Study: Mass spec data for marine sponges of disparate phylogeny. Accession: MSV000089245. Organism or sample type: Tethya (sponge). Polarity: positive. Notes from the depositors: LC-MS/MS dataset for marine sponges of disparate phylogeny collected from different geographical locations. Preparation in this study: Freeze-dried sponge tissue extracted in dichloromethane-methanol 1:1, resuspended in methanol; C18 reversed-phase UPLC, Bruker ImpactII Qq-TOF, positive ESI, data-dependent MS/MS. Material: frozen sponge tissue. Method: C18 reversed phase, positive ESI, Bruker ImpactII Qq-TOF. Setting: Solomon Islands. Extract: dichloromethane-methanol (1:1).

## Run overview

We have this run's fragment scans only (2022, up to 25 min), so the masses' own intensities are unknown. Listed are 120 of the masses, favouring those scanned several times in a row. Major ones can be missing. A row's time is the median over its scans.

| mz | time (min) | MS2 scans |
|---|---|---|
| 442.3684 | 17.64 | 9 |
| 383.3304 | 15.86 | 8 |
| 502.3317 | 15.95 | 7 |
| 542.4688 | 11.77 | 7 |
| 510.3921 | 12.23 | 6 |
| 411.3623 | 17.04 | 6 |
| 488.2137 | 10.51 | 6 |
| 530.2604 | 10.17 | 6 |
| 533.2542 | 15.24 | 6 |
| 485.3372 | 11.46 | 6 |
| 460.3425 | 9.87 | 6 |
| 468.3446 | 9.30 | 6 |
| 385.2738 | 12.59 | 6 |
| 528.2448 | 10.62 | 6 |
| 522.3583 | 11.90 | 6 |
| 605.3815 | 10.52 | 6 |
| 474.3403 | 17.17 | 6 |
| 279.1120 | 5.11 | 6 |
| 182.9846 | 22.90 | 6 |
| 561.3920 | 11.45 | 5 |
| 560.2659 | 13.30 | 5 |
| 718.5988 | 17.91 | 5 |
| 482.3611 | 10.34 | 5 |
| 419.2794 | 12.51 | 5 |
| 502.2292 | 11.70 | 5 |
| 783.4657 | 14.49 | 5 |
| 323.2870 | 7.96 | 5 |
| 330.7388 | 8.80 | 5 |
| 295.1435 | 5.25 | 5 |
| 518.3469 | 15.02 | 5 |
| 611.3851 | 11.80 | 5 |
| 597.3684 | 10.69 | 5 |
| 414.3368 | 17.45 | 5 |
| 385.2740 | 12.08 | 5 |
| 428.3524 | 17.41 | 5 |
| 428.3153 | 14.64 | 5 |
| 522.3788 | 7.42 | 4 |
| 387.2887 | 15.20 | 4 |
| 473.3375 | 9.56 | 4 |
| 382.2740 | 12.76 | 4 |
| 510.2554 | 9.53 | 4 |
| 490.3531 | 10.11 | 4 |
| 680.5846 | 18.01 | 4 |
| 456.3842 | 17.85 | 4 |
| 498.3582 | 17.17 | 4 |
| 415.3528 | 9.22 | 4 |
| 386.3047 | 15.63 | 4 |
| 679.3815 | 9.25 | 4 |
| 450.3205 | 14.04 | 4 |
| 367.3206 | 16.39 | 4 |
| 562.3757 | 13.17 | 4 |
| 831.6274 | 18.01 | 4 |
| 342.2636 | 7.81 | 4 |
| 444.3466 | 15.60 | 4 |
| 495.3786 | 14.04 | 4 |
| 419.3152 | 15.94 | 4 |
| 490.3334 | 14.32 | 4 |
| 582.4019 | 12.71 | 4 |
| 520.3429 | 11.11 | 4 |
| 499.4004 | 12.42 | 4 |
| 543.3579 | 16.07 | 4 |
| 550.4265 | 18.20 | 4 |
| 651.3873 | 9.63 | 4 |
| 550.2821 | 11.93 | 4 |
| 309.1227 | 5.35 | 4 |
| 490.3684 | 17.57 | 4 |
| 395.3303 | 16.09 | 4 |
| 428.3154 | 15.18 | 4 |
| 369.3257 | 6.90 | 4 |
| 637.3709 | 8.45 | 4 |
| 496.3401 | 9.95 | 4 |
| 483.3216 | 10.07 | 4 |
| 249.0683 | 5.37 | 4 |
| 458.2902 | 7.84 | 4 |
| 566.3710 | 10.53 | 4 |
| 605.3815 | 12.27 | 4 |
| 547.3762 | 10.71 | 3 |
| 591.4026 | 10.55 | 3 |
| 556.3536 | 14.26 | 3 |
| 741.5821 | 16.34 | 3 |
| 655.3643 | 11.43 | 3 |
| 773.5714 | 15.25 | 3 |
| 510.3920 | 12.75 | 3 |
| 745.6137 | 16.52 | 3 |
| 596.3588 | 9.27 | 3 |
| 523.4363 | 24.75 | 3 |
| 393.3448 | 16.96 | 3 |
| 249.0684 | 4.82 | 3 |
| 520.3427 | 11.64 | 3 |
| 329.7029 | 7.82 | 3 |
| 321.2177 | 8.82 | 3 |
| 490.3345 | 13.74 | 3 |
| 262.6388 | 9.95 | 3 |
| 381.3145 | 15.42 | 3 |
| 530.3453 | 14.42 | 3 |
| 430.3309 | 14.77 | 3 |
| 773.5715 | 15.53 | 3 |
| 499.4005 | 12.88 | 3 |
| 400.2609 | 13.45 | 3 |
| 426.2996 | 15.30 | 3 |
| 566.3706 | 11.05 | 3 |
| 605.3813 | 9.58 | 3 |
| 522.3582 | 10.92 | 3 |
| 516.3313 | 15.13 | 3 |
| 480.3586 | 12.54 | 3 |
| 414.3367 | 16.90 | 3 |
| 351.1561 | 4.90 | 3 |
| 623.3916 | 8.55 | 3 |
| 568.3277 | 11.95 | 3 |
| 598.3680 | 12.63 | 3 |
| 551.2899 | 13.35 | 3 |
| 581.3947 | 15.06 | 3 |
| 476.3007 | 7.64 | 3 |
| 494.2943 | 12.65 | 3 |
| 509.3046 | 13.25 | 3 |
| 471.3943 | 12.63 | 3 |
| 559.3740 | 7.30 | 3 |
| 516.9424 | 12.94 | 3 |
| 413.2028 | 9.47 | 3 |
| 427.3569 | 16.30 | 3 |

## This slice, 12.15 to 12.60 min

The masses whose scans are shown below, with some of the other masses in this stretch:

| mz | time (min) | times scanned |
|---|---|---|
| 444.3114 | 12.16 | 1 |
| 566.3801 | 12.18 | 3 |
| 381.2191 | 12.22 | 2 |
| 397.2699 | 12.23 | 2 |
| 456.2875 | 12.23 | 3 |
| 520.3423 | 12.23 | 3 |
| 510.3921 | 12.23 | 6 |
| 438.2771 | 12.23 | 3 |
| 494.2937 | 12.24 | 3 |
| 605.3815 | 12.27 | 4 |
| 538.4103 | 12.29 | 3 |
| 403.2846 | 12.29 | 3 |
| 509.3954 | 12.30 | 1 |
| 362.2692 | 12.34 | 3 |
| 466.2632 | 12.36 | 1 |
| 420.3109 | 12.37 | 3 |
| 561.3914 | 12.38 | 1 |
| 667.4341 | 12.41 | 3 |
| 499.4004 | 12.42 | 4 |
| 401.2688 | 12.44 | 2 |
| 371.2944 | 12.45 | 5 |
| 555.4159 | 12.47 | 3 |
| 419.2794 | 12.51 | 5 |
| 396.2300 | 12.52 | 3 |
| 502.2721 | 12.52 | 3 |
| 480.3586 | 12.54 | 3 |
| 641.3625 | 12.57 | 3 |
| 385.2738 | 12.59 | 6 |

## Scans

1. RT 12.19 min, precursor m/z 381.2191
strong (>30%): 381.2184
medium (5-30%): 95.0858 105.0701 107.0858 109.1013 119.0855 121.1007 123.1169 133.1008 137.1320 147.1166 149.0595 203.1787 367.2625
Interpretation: By mass alone: 147.1166 C11H15+, 119.0855 C9H11+, 109.1013 C8H13+, 107.0858 C8H11+, 105.0701 C8H9+, 95.0858 C7H11+.

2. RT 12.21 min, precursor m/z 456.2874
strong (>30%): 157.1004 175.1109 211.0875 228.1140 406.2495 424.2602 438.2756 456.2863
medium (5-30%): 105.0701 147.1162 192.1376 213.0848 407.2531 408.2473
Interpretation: Tentative composition C25H43ClNO4+. Estimated probability 0.54.
Assigned peaks: 105.0701 C8H9+; 147.1162 C11H15+; 157.1004 C12H13+; 175.1109 C12H15O+; 192.1376 C12H18NO+; 211.0875 C12H16ClO+; 228.1140 C12H19ClNO+; 406.2495 C24H37ClNO2+; 424.2602 C24H39ClNO3+ loss of CH4O; 438.2756 C25H41ClNO3+ loss of H2O; 456.2863 C25H43ClNO4+ (precursor)

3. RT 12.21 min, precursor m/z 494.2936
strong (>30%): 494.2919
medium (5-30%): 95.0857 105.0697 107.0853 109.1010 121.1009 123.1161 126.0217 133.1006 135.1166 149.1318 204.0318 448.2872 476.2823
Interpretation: Tentative composition C27H44NO5S+. Estimated probability 0.84.
Assigned peaks: 95.0857 C7H11+; 105.0697 C8H9+; 107.0853 C8H11+; 109.1010 C8H13+; 126.0217 C2H8NO3S+; 149.1318 C11H17+; 204.0318 C7H10NO4S+; 448.2872 C26H42NO3S+ loss of CH2O2; 476.2823 C27H42NO4S+ loss of H2O; 494.2919 C27H44NO5S+ (precursor)

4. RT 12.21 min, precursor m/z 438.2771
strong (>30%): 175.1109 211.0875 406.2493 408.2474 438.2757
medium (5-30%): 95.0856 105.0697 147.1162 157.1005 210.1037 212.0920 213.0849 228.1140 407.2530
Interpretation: C25H41ClNO3+; most likely C25H40ClNO3 as [M+H]+. No structure assigned. Estimated probability 0.81.
Assigned peaks: 95.0856 C7H11+; 105.0697 C8H9+; 147.1162 C11H15+; 157.1005 C12H13+; 175.1109 C12H15O+; 210.1037 C12H17ClN+; 211.0875 C12H16ClO+; 228.1140 C12H19ClNO+; 406.2493 C24H37ClNO2+ loss of CH4O; 438.2757 C25H41ClNO3+ (precursor)

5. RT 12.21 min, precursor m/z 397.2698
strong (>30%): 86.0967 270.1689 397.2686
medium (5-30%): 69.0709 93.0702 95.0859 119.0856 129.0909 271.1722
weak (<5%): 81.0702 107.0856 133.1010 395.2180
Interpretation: Formula candidates: C21H37N2O5+, score 0.68. Top candidate: [M+H]+ of C21H36N2O5. Assuming C21H37N2O5+: fragment formulas: 270.1689 C14H24NO4+, 129.0909 C7H13O2+, 119.0856 C9H11+, 107.0856 C8H11+, 95.0859 C7H11+, 93.0702 C7H9+, 86.0967 C5H12N+, 81.0702 C6H9+, 69.0709 C5H9+.

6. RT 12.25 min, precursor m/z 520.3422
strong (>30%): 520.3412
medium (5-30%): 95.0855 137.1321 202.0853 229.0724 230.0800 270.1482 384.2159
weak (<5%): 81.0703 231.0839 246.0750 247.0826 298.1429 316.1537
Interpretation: Formula candidates: C33H46NO4+, score 0.63; C26H51NO7P+, score 0.36. Assuming C33H46NO4+: fragment formulas: 384.2159 C23H30NO4+, 316.1537 C18H22NO4+, 298.1429 C18H20NO3+, 270.1482 C17H20NO2+, 246.0750 C13H12NO4+, 230.0800 C13H12NO3+, 202.0853 C12H12NO2+, 95.0855 C7H11+, 81.0703 C6H9+.

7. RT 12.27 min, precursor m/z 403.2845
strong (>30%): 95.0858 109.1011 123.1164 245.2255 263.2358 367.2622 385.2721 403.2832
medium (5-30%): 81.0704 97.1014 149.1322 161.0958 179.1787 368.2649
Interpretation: Ion formula C25H39O4+; adduct and structure open. Estimated probability 1.00.
Assigned peaks: 81.0704 C6H9+; 95.0858 C7H11+; 97.1014 C7H13+; 109.1011 C8H13+; 149.1322 C11H17+; 161.0958 C11H13O+; 179.1787 C13H23+; 245.2255 C18H29+ loss of C7H10O4; 263.2358 C18H31O+ loss of C7H8O3; 367.2622 C25H35O2+ loss of 2 H2O; 385.2721 C25H37O3+ loss of H2O; 403.2832 C25H39O4+ (precursor)

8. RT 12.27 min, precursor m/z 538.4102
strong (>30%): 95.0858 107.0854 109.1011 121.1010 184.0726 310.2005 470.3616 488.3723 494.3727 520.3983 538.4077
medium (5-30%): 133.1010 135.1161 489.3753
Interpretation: Level 4: C31H55NO6 | [M+H]+.
Assigned peaks: 95.0858 C7H11+; 107.0854 C8H11+; 109.1011 C8H13+; 310.2005 C17H28NO4+; 470.3616 C30H48NO3+; 488.3723 C30H50NO4+; 520.3983 C31H54NO5+ loss of H2O; 538.4077 C31H56NO6+ (precursor)

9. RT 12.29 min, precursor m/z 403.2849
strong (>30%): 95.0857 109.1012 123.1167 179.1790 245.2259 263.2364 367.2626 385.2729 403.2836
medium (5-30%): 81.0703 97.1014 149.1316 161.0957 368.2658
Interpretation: Ion formula C25H39O4+; adduct and structure open. Estimated probability 1.00.
Assigned peaks: 81.0703 C6H9+; 95.0857 C7H11+; 97.1014 C7H13+; 109.1012 C8H13+; 149.1316 C11H17+; 161.0957 C11H13O+; 179.1790 C13H23+; 245.2259 C18H29+ loss of C7H10O4; 263.2364 C18H31O+ loss of C7H8O3; 367.2626 C25H35O2+ loss of 2 H2O; 385.2729 C25H37O3+ loss of H2O; 403.2836 C25H39O4+ (precursor)

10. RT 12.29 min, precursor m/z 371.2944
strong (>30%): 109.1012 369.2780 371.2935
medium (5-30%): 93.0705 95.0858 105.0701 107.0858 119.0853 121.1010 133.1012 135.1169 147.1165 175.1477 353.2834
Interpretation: Mass differences fit H2O to 353.2834. By mass alone: 147.1165 C11H15+, 119.0853 C9H11+, 109.1012 C8H13+, 107.0858 C8H11+, 105.0701 C8H9+, 95.0858 C7H11+, 93.0705 C7H9+.

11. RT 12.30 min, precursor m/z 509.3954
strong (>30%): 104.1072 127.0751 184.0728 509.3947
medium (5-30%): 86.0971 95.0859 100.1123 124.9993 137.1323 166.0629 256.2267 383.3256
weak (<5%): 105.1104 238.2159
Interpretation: By mass alone: 104.1072 C5H14NO+, 100.1123 C6H14N+, 95.0859 C7H11+, 86.0971 C5H12N+. Often a marker: 104.1072 (choline); isomers are possible.

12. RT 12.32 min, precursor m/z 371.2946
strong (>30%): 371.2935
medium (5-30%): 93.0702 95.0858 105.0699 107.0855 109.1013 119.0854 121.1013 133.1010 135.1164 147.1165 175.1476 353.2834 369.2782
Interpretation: Ion formula C25H39O2+; adduct and structure open. Estimated probability 1.00.
Assigned peaks: 93.0702 C7H9+; 95.0858 C7H11+; 105.0699 C8H9+; 107.0855 C8H11+; 109.1013 C8H13+; 119.0854 C9H11+; 147.1165 C11H15+; 175.1476 C13H19+ loss of C12H20O2; 353.2834 C25H37O+ loss of H2O; 371.2935 C25H39O2+ (precursor)

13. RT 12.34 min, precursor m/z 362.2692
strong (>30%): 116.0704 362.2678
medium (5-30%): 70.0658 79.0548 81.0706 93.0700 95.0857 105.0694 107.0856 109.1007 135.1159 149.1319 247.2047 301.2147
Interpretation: C22H36NO3+; most likely C22H35NO3 as [M+H]+. No structure assigned. Estimated probability 0.83.
Assigned peaks: 70.0658 C4H8N+; 79.0548 C6H7+; 81.0706 C6H9+; 93.0700 C7H9+; 95.0857 C7H11+; 105.0694 C8H9+; 107.0856 C8H11+; 109.1007 C8H13+; 116.0704 C5H10NO2+; 149.1319 C11H17+; 247.2047 C17H27O+ loss of C5H9NO2; 301.2147 C20H29O2+ loss of C2H7NO; 362.2678 C22H36NO3+ (precursor)

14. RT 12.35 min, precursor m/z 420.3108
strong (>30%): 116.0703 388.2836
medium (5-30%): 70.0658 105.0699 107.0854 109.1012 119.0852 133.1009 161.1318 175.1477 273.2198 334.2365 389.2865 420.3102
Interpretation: C25H42NO4+; most likely C25H41NO4 as [M+H]+. No structure assigned. Estimated probability 0.92.
Assigned peaks: 70.0658 C4H8N+; 105.0699 C8H9+; 107.0854 C8H11+; 109.1012 C8H13+; 116.0703 C5H10NO2+; 119.0852 C9H11+; 161.1318 C12H17+; 175.1477 C13H19+; 273.2198 C19H29O+ loss of C6H13NO3; 334.2365 C20H32NO3+ loss of C5H10O; 388.2836 C24H38NO3+ loss of CH4O; 420.3102 C25H42NO4+ (precursor)

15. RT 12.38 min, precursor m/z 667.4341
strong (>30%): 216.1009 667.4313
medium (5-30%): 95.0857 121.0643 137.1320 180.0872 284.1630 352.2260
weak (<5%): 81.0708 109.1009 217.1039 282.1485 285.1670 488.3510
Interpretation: By mass alone: 109.1009 C8H13+, 95.0857 C7H11+, 81.0708 C6H9+.

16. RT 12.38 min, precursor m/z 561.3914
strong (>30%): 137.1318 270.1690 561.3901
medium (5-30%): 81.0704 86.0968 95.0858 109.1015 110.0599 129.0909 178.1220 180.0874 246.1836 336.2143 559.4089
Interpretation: Formula candidates: C32H53N2O6+, score 0.10. By mass alone: 109.1015 C8H13+, 95.0858 C7H11+, 86.0968 C5H12N+, 81.0704 C6H9+. Often a marker: 86.0968 (leucine or isoleucine immonium); isomers are possible.

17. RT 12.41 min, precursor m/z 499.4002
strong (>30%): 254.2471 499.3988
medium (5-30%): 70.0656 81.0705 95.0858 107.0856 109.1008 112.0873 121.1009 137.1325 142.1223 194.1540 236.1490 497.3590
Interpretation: By mass alone: 109.1008 C8H13+, 107.0856 C8H11+, 95.0858 C7H11+, 81.0705 C6H9+, 70.0656 C4H8N+. Often a marker: 70.0656 (proline immonium); isomers are possible.

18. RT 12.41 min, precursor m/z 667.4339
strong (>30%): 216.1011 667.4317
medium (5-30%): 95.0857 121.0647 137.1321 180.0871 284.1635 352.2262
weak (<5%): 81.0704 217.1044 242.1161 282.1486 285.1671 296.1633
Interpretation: By mass alone: 95.0857 C7H11+, 81.0704 C6H9+.

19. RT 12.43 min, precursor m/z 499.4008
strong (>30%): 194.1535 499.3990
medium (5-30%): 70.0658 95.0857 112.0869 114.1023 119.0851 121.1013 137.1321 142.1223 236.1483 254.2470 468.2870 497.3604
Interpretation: By mass alone: 119.0851 C9H11+, 95.0857 C7H11+, 70.0658 C4H8N+. Often a marker: 70.0658 (proline immonium); isomers are possible.

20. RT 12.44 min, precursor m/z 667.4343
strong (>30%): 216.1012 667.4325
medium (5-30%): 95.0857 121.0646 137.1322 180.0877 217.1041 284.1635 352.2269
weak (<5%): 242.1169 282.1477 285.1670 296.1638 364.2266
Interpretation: By mass alone: 95.0857 C7H11+.

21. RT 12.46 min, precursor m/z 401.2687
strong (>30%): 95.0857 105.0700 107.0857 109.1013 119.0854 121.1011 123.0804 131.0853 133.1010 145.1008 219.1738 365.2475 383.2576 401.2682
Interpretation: Ion formula C25H37O4+; adduct and structure open. Estimated probability 1.00.
Assigned peaks: 95.0857 C7H11+; 105.0700 C8H9+; 107.0857 C8H11+; 109.1013 C8H13+; 119.0854 C9H11+; 123.0804 C8H11O+; 131.0853 C10H11+; 145.1008 C11H13+; 219.1738 C15H23O+ loss of C10H14O3; 365.2475 C25H33O2+ loss of 2 H2O; 383.2576 C25H35O3+ loss of H2O; 401.2682 C25H37O4+ (precursor)

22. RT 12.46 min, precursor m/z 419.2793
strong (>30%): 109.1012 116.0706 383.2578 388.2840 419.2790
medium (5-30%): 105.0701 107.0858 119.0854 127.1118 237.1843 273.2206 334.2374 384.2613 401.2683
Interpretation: Mass differences fit H2O to 401.2683, 2 H2O to 383.2578, C6H10O4 to 273.2206. By mass alone: 119.0854 C9H11+, 116.0706 C5H10NO2+, 109.1012 C8H13+, 107.0858 C8H11+, 105.0701 C8H9+.

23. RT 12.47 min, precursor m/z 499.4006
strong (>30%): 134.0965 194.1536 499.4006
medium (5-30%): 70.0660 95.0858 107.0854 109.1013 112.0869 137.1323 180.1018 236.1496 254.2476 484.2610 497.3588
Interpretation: Tentative composition C30H51N4O2+. This scan alone may not settle the call. Estimated probability 0.78.
Assigned peaks: 70.0660 C4H8N+; 95.0858 C7H11+; 107.0854 C8H11+; 109.1013 C8H13+; 112.0869 C5H10N3+; 134.0965 C9H12N+; 180.1018 C10H14NO2+; 194.1536 C12H20NO+; 254.2476 C16H32NO+; 499.4006 C30H51N4O2+ (precursor)

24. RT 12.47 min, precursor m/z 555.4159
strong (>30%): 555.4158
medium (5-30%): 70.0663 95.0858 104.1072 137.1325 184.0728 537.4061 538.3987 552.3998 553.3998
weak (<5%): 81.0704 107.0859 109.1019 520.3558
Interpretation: Formula candidates: C34H55N2O4+, score 0.74. Assuming C34H55N2O4+: peaks explained: 537.4061 C34H53N2O3+, 109.1019 C8H13+, 107.0859 C8H11+, 104.1072 C5H14NO+, 95.0858 C7H11+, 81.0704 C6H9+, 70.0663 C4H8N+. Mass differences fit H2O to 537.4061.

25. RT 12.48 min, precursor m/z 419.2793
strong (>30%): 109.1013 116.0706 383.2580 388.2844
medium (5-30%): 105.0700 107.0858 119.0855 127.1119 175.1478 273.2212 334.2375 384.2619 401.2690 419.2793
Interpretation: Mass differences fit H2O to 401.2690, 2 H2O to 383.2580, C6H10O4 to 273.2212. By mass alone: 119.0855 C9H11+, 116.0706 C5H10NO2+, 109.1013 C8H13+, 107.0858 C8H11+, 105.0700 C8H9+.

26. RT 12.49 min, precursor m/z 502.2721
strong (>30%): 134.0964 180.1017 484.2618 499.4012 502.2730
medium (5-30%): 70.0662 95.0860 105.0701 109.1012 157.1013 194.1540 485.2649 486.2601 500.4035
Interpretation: Mass differences fit H2O to 484.2618. By mass alone: 157.1013 C12H13+, 134.0964 C9H12N+, 109.1012 C8H13+, 105.0701 C8H9+, 95.0860 C7H11+, 70.0662 C4H8N+.

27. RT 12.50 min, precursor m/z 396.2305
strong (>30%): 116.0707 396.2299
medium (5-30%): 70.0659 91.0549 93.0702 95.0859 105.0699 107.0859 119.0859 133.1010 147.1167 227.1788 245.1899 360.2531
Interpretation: Formula candidates: C21H35NO4P+, score 0.47. Mass differences fit HCl to 360.2531. By mass alone: 147.1167 C11H15+, 119.0859 C9H11+, 116.0707 C5H10NO2+, 107.0859 C8H11+, 105.0699 C8H9+, 95.0859 C7H11+, 93.0702 C7H9+, 91.0549 C7H7+, 70.0659 C4H8N+. Often a marker: 70.0659 (proline immonium); isomers are possible.

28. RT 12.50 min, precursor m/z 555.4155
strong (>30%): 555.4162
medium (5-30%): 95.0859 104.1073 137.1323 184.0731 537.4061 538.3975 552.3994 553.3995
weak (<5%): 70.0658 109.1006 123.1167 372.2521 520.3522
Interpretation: Formula candidates: C34H55N2O4+, score 0.70. Assuming C34H55N2O4+: assigned product ions: 537.4061 C34H53N2O3+, 372.2521 C23H34NO3+, 109.1006 C8H13+, 104.1073 C5H14NO+, 95.0859 C7H11+, 70.0658 C4H8N+. Mass differences fit H2O to 537.4061.

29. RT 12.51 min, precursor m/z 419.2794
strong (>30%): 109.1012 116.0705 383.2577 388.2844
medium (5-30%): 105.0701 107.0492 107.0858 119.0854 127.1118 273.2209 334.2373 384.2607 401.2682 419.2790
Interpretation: Mass differences fit H2O to 401.2682, 2 H2O to 383.2577, C6H10O4 to 273.2209. By mass alone: 119.0854 C9H11+, 116.0705 C5H10NO2+, 109.1012 C8H13+, 107.0858 C8H11+, 105.0701 C8H9+.

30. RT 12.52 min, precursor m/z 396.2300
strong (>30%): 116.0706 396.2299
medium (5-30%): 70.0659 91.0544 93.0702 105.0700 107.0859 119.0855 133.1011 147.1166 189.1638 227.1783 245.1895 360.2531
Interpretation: Formula candidates: C20H34N3O3S+, score 0.10. Mass differences fit HCl to 360.2531. By mass alone: 147.1166 C11H15+, 119.0855 C9H11+, 116.0706 C5H10NO2+, 107.0859 C8H11+, 105.0700 C8H9+, 93.0702 C7H9+, 91.0544 C7H7+, 70.0659 C4H8N+. Often a marker: 70.0659 (proline immonium); isomers are possible.

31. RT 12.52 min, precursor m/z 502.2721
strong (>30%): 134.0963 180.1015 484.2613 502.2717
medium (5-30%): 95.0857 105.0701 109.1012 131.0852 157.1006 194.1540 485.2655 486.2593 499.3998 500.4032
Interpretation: Formula candidates: C23H40N3O9+, score 0.08. Mass differences fit H2O to 484.2613. By mass alone: 134.0963 C9H12N+, 131.0852 C10H11+, 109.1012 C8H13+, 105.0701 C8H9+, 95.0857 C7H11+.

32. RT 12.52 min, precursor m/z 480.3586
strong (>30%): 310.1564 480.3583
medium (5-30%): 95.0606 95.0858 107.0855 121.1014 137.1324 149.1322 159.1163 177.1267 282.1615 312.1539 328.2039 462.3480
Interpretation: Formula candidates: C30H46N3O2+, score 0.41. Mass differences fit H2O to 462.3480. By mass alone: 159.1163 C12H15+, 149.1322 C11H17+, 107.0855 C8H11+, 95.0858 C7H11+, 95.0606 C5H7N2+.

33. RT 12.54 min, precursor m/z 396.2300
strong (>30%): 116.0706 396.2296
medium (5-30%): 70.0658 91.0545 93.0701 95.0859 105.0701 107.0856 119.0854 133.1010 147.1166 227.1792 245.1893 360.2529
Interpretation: Formula candidates: C21H35NO4P+, score 0.50. Mass differences fit HCl to 360.2529. By mass alone: 147.1166 C11H15+, 119.0854 C9H11+, 116.0706 C5H10NO2+, 107.0856 C8H11+, 105.0701 C8H9+, 95.0859 C7H11+, 93.0701 C7H9+, 91.0545 C7H7+, 70.0658 C4H8N+. Often a marker: 70.0658 (proline immonium); isomers are possible.

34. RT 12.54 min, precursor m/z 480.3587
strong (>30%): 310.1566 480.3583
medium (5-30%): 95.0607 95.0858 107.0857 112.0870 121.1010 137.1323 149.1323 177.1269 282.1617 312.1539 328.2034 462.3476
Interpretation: Formula candidates: C30H46N3O2+, score 0.44. Mass differences fit H2O to 462.3476. By mass alone: 149.1323 C11H17+, 107.0857 C8H11+, 95.0858 C7H11+, 95.0607 C5H7N2+.

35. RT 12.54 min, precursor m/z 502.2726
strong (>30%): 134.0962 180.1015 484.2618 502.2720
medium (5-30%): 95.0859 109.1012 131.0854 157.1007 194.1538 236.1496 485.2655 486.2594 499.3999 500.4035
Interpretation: Formula candidates: C23H40N3O9+, score 0.12. Mass differences fit H2O to 484.2618. By mass alone: 157.1007 C12H13+, 134.0962 C9H12N+, 131.0854 C10H11+, 109.1012 C8H13+, 95.0859 C7H11+.

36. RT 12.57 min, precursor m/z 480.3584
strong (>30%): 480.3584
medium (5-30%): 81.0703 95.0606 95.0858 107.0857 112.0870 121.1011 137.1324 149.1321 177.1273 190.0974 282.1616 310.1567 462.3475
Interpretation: Formula candidates: C30H46N3O2+, score 0.56. Top candidate: [M+H]+ of C30H45N3O2. Assuming C30H46N3O2+: peaks explained: 462.3475 C30H44N3O+, 310.1567 C18H20N3O2+, 190.0974 C10H12N3O+, 177.1273 C12H17O+, 149.1321 C11H17+, 112.0870 C5H10N3+, 107.0857 C8H11+, 95.0858 C7H11+, 95.0606 C5H7N2+, 81.0703 C6H9+. Mass differences fit H2O to 462.3475.

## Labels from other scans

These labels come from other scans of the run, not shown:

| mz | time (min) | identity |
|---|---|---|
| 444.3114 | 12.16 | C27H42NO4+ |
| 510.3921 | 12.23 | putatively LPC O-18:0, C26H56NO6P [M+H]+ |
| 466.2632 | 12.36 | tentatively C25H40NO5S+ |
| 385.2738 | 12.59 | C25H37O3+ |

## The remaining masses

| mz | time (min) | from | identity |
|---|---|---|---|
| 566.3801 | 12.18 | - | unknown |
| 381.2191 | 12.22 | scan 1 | unknown |
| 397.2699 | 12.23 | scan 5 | unknown |
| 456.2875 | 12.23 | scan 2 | tentatively C25H43ClNO4+ |
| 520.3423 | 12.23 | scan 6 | unknown |
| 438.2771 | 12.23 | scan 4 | probably C25H40ClNO3 [M+H]+ |
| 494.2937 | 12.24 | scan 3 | tentatively C27H44NO5S+ |
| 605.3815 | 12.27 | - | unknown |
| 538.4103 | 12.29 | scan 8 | probably C31H55NO6 [M+H]+ |
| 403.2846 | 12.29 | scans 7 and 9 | C25H39O4+ |
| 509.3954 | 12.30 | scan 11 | unknown |
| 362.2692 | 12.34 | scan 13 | probably C22H35NO3 [M+H]+ |
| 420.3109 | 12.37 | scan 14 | probably C25H41NO4 [M+H]+ |
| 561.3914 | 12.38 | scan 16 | unknown |
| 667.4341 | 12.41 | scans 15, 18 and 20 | unknown |
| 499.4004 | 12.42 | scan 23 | tentatively C30H51N4O2+ |
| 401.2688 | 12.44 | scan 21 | C25H37O4+ |
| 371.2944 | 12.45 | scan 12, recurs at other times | C25H39O2+ (perhaps background, or a peak's tail) |
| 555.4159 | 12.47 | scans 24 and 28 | unknown |
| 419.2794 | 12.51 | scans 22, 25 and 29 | unknown |
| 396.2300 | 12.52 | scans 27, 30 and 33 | unknown |
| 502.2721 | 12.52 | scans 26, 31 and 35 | unknown |
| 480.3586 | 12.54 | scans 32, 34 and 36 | unknown |
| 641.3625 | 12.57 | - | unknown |